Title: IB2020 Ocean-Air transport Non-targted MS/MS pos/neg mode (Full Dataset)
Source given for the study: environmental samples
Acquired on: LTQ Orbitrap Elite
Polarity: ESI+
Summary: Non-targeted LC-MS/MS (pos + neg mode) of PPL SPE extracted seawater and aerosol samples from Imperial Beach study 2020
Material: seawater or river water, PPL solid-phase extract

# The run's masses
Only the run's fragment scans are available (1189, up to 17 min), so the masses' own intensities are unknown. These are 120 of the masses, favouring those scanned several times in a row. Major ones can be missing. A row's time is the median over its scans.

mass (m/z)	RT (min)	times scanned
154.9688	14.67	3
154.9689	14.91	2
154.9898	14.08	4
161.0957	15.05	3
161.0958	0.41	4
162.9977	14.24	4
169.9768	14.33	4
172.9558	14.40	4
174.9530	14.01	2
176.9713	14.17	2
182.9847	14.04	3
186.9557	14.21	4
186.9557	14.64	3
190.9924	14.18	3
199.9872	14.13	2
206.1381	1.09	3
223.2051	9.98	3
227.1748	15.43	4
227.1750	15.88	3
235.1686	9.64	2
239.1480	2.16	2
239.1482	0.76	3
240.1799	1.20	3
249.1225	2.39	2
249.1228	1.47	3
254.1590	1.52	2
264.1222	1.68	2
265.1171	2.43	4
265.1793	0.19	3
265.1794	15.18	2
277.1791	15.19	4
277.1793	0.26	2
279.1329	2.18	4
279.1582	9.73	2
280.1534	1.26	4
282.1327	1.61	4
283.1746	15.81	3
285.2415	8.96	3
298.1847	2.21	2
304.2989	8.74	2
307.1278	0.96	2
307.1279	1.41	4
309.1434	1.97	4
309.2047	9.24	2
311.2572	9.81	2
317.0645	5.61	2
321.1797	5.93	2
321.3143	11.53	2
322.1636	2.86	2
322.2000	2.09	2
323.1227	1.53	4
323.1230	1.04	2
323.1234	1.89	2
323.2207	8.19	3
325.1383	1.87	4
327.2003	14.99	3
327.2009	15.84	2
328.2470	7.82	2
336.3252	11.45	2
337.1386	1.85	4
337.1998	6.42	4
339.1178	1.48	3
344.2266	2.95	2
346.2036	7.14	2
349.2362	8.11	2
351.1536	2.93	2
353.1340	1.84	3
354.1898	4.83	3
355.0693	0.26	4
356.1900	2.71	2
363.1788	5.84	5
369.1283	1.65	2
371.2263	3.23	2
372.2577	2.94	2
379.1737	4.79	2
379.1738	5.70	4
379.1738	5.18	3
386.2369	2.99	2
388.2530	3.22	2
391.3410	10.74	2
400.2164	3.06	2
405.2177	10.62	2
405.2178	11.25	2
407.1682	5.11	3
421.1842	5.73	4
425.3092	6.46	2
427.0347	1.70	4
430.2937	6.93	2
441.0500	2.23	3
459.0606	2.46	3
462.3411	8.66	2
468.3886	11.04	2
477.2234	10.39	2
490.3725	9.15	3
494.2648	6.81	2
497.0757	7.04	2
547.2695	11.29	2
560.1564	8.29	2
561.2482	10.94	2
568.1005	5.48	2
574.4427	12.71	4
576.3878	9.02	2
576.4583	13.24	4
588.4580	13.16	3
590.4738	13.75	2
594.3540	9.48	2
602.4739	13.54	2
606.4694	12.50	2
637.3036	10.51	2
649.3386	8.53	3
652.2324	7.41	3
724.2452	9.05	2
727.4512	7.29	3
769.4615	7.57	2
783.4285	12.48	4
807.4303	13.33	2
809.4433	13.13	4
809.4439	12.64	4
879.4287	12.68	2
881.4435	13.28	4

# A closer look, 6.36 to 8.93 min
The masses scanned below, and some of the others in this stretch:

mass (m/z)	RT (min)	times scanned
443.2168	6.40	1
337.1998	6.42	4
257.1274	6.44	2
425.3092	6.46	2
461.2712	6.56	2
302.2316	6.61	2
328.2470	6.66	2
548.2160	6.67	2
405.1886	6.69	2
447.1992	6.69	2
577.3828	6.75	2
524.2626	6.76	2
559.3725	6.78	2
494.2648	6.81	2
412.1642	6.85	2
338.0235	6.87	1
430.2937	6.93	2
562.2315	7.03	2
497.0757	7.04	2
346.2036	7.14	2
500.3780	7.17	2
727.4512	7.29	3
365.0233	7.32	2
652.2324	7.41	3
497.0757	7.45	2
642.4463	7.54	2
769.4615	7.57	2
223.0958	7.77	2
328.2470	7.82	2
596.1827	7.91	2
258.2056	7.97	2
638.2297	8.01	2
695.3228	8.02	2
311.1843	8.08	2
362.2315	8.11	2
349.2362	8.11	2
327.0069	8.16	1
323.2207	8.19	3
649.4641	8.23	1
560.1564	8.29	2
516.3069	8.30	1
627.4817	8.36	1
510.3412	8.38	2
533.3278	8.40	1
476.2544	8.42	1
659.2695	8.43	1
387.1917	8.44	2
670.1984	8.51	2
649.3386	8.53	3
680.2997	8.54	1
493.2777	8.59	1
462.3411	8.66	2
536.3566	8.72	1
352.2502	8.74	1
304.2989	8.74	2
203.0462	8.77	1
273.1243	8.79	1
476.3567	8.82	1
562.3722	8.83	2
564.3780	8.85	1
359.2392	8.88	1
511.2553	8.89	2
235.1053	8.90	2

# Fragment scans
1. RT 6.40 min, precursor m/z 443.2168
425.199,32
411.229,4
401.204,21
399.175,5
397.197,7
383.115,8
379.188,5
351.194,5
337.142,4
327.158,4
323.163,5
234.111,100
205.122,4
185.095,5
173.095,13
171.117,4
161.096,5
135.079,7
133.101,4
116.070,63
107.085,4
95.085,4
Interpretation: Mass differences fit C2H2O to 401.204. Small ions: 135.079 C9H11O+, 116.070 C5H10NO2+.

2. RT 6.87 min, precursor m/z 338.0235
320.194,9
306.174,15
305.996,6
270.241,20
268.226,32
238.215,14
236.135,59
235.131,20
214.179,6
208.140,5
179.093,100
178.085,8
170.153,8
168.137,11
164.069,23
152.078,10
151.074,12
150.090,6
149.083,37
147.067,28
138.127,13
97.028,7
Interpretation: Small ions: 97.028 C5H5O2+.

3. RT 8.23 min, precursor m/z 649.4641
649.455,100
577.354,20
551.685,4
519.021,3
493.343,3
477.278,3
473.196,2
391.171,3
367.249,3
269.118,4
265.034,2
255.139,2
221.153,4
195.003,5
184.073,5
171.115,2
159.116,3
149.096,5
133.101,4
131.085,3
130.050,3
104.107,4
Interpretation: Small ions: 159.116 C12H15+, 133.101 C10H13+, 131.085 C10H11+, 104.107 C5H14NO+.

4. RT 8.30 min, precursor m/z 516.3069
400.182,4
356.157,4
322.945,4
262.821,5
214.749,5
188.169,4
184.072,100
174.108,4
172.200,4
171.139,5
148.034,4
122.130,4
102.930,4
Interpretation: A weak lead: LPC 18:4, C26H46NO7P, [M+H]+. Confidence 0.53.
Assigned peaks:
184.072 C5H15NO4P+

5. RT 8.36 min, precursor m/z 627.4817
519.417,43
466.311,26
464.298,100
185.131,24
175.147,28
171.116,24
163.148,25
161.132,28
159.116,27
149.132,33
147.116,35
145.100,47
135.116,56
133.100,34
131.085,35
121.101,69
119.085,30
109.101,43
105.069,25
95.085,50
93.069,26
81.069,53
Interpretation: Likely formula C36H66O8 ([M+H]+, ion C36H67O8+). Confidence 0.80.
Assigned peaks:
81.069 C6H9+
93.069 C7H9+
95.085 C7H11+
105.069 C8H9+
109.101 C8H13+
119.085 C9H11+
121.101 C9H13+
131.085 C10H11+
133.100 C10H13+
135.116 C10H15+
145.100 C11H13+
147.116 C11H15+
149.132 C11H17+
159.116 C12H15+
161.132 C12H17+
163.148 C12H19+
171.116 C13H15+
175.147 C13H19+
185.131 C14H17+

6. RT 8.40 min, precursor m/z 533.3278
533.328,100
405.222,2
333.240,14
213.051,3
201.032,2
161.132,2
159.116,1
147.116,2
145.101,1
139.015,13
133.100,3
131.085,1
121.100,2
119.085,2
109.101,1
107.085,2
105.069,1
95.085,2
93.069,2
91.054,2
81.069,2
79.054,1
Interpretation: Best ion formula, uncertain: C25H50NaO10+. This ion alone may not settle the call. Confidence 0.70.
Assigned peaks:
79.054 C6H7+
81.069 C6H9+
91.054 C7H7+
93.069 C7H9+
95.085 C7H11+
105.069 C8H9+
107.085 C8H11+
109.101 C8H13+
119.085 C9H11+
121.100 C9H13+
131.085 C10H11+
133.100 C10H13+
145.101 C11H13+
147.116 C11H15+
159.116 C12H15+
161.132 C12H17+
533.328 C25H50NaO10+ precursor

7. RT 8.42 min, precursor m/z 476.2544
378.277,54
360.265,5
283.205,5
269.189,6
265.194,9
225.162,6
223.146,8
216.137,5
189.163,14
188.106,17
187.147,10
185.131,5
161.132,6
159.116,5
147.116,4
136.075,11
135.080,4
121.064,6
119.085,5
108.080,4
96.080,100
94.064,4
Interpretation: Mass differences fit H3PO4 to 378.277. Small ions: 161.132 C12H17+, 136.075 C8H10NO+, 121.064 C8H9O+, 119.085 C9H11+, 96.080 C6H10N+. Formula candidates: C26H39NO5P+, score 0.34.

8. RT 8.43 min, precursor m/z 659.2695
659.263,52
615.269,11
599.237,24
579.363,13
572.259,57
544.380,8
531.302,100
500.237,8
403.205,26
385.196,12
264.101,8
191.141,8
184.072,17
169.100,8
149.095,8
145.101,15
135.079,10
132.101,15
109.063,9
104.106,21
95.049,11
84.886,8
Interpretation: Best ion formula, uncertain: C35H39N4O9+. A better scan would help confirm this.

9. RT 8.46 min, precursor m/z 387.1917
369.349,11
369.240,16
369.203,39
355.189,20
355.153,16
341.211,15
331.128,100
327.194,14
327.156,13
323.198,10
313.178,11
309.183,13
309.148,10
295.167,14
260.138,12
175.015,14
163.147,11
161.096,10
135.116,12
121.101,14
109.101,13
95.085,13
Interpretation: Best ion formula, uncertain: C21H27N2O5+. A better scan would help confirm this. Confidence 0.71.
Assigned peaks:
95.085 C7H11+
109.101 C8H13+
121.101 C9H13+
135.116 C10H15+
161.096 C11H13O+
163.147 C12H19+
260.138 C16H20O3+•
295.167 C20H23O2+ (loss of CH4N2O3)
313.178 C20H25O3+ (loss of CH2N2O2)
327.156 C20H23O4+ (loss of CH4N2O)
331.128 C17H19N2O5+ (loss of C4H8)

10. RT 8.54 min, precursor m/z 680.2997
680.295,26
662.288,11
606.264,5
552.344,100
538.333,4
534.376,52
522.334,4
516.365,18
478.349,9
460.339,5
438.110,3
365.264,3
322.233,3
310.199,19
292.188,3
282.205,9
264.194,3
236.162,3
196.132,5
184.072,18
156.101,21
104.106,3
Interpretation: Mass differences fit H2O to 662.288. Small ions: 156.101 C8H14NO2+.

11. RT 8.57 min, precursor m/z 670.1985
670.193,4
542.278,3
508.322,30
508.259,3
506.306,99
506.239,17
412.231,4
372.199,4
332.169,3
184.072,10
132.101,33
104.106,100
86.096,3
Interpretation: Small ions: 132.101 C6H14NO2+, 104.106 C5H14NO+.

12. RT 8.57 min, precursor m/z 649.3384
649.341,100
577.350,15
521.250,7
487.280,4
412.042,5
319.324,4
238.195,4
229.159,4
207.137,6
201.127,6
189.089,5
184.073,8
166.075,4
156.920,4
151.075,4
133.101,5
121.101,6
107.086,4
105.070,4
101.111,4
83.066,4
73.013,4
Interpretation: Small ions: 133.101 C10H13+, 121.101 C9H13+, 105.070 C8H9+.

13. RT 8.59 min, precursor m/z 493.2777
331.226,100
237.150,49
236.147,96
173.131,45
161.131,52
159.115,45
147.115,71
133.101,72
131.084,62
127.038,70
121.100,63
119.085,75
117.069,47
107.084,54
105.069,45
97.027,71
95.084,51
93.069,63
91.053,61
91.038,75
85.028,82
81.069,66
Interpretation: Composition C27H41O8+; not identified further. Confidence 0.97.
Assigned peaks:
81.069 C6H9+
85.028 C4H5O2+
91.038 C3H7O3+
91.053 C7H7+
93.069 C7H9+
95.084 C7H11+
97.027 C5H5O2+
105.069 C8H9+
107.084 C8H11+
117.069 C9H9+
119.085 C9H11+
121.100 C9H13+
127.038 C6H7O3+
131.084 C10H11+
133.101 C10H13+
147.115 C11H15+
159.115 C12H15+
161.131 C12H17+
173.131 C13H17+

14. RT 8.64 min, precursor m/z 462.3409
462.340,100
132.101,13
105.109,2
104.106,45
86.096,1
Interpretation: [M+H]+ of C24H47NO7; a weak lead is LDGCC 14:0, CCCCCCCCCCCCCC(=O)OCC(O)COC(OCC[N+](C)(C)C)C(=O)[O-] or something close to it. Confidence 0.63.
Assigned peaks:
104.106 C5H14NO+
132.101 C6H14NO2+
462.340 C24H48NO7+ precursor

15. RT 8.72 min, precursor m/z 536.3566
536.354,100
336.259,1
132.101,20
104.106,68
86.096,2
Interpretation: Best ion formula, uncertain: C30H50NO7+. A better scan would help confirm this. Confidence 0.81.
Assigned peaks:
104.106 C5H14NO+
132.101 C6H14NO2+
536.354 C30H50NO7+ precursor

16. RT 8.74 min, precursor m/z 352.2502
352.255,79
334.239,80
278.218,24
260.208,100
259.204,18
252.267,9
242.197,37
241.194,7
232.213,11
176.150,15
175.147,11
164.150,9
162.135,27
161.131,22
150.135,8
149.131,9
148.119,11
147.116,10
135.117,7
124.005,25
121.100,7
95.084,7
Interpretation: Mass differences fit H2O to 334.239. Small ions: 161.131 C12H17+, 149.131 C11H17+, 147.116 C11H15+, 121.100 C9H13+, 95.084 C7H11+.

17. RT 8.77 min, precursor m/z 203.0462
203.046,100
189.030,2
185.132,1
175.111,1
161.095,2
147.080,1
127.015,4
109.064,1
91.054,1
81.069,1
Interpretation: Best ion formula, uncertain: C8H12O4P+. Confidence 0.54.
Assigned peaks:
81.069 C6H9+ (loss of C2H3O4P)
91.054 C7H7+ (loss of CH5O4P)
109.064 C7H9O+ (loss of CH3O3P)
127.015 C2H8O4P+ (loss of C6H4)
189.030 C7H10O4P+ (loss of CH2)
203.046 C8H12O4P+ precursor
Ranked candidates for C8H11O4P [M+H]+:
dimethyl phenyl phosphate, COP(=O)(OC)Oc1ccccc1: 0.47
other: 0.53

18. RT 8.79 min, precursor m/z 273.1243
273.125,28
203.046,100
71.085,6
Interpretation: Best ion formula, uncertain: C15H22KO2+. This ion alone may not settle the call. Confidence 0.88.
Assigned peaks:
71.085 C5H11+
203.046 C10H12KO2+ (loss of C5H10)
273.125 C15H22KO2+ precursor

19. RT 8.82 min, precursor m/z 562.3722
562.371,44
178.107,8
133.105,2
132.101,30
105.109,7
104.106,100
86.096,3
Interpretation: [M+H]+ of C32H51NO7; a weak lead is LDGCC 22:6, CCC=CCC=CCC=CCC=CCC=CCC=CCCC(=O)OCC(O)COC(OCC[N+](C)(C)C)C(=O)[O-] or something close to it. Confidence 0.66.
Assigned peaks:
104.106 C5H14NO+
132.101 C6H14NO2+
178.107 C7H16NO4+
562.371 C32H52NO7+ precursor

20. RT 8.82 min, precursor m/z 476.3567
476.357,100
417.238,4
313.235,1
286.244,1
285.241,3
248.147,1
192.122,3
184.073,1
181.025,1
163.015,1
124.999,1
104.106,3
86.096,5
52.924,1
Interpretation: Best ion formula, uncertain: C25H50NO7+. A better scan would help confirm this. Confidence 0.71.
Assigned peaks:
86.096 C5H12N+
104.106 C5H14NO+
192.122 C8H18NO4+
248.147 C11H22NO5+
285.241 C17H33O3+ (loss of C8H17NO4)
313.235 C18H33O4+ (loss of C7H17NO3)
476.357 C25H50NO7+ precursor
Ranked candidates for C25H49NO7 [M+H]+:
CCCCCCCCCCCCCCC(=O)OCC(O)COC(OCC[N+](C)(C)C)C(=O)[O-]: 0.29
other: 0.71

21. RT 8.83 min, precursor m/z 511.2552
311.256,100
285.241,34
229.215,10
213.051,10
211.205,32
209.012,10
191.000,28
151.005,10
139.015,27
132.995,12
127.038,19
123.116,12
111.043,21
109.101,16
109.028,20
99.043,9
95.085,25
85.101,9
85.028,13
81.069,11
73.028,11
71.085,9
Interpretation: Probably SQMG 14:0, C23H44O11S, as [M+H-H2O]+. A better scan would help confirm this. Confidence 0.71.
Assigned peaks:
71.085 C5H11+
73.028 C3H5O2+
81.069 C6H9+
85.028 C4H5O2+
85.101 C6H13+
95.085 C7H11+
99.043 C5H7O2+
109.028 C6H5O2+
109.101 C8H13+
111.043 C6H7O2+
123.116 C9H15+
127.038 C6H7O3+
132.995 C4H5O3S+
151.005 C4H7O4S+
191.000 C6H7O5S+
211.205 C14H27O+
229.215 C14H29O2+
285.241 C17H33O3+
311.256 C19H35O3+ (loss of C4H8O7S)

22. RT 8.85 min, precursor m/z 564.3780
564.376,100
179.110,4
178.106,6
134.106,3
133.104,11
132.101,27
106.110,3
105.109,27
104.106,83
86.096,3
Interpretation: Small ions: 132.101 C6H14NO2+, 104.106 C5H14NO+.

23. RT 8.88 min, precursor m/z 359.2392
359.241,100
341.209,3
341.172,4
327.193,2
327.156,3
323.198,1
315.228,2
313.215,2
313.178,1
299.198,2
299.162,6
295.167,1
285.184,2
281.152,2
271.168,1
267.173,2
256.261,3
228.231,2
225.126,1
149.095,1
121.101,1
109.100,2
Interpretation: Small ions: 149.095 C10H13O+, 121.101 C9H13+, 109.100 C8H13+.

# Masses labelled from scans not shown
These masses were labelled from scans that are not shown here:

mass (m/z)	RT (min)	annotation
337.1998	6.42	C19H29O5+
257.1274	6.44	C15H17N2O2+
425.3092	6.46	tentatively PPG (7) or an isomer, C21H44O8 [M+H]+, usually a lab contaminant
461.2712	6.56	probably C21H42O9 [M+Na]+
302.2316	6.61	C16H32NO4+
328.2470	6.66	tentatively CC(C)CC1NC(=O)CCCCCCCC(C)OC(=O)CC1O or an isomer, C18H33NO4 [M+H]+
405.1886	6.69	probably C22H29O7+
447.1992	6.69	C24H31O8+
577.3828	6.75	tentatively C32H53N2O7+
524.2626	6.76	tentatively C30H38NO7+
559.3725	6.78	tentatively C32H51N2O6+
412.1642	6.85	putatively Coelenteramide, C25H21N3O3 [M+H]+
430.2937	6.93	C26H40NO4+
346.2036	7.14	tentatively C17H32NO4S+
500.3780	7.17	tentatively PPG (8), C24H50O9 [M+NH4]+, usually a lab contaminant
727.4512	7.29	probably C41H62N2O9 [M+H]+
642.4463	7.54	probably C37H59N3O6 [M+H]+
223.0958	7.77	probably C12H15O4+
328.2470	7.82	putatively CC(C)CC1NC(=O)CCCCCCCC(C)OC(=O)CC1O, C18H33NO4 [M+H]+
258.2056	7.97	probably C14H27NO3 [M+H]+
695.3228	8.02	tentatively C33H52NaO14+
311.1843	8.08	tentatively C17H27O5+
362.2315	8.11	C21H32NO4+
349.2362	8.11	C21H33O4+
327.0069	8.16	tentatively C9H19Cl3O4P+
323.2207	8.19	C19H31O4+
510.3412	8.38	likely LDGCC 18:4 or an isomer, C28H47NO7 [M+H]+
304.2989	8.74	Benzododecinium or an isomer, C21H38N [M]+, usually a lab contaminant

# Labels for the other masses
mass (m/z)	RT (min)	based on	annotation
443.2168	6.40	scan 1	unlabelled
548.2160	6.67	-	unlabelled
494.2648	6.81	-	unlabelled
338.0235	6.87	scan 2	unlabelled
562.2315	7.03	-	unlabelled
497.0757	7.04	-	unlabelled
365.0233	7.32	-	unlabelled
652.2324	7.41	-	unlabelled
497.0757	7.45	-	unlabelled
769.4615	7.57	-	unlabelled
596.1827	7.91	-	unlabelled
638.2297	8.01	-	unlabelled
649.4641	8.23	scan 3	unlabelled
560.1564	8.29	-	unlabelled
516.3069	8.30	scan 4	tentatively LPC 18:4, C26H46NO7P [M+H]+
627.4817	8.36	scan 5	probably C36H66O8 [M+H]+
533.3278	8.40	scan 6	tentatively C25H50NaO10+
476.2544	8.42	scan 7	unlabelled
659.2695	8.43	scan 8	tentatively C35H39N4O9+
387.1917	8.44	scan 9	tentatively C21H27N2O5+
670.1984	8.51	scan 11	unlabelled
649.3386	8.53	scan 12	unlabelled
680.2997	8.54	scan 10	unlabelled
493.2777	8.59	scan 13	C27H41O8+
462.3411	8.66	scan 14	tentatively LDGCC 14:0 or an isomer, C24H47NO7 [M+H]+
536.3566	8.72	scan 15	tentatively C30H50NO7+
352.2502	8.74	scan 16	unlabelled
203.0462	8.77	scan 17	tentatively C8H12O4P+
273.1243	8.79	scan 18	tentatively C15H22KO2+
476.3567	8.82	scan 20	tentatively C25H50NO7+
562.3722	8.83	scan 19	tentatively LDGCC 22:6 or an isomer, C32H51NO7 [M+H]+
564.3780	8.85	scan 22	unlabelled
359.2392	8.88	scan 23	unlabelled
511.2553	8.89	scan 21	likely SQMG 14:0, C23H44O11S [M+H-H2O]+
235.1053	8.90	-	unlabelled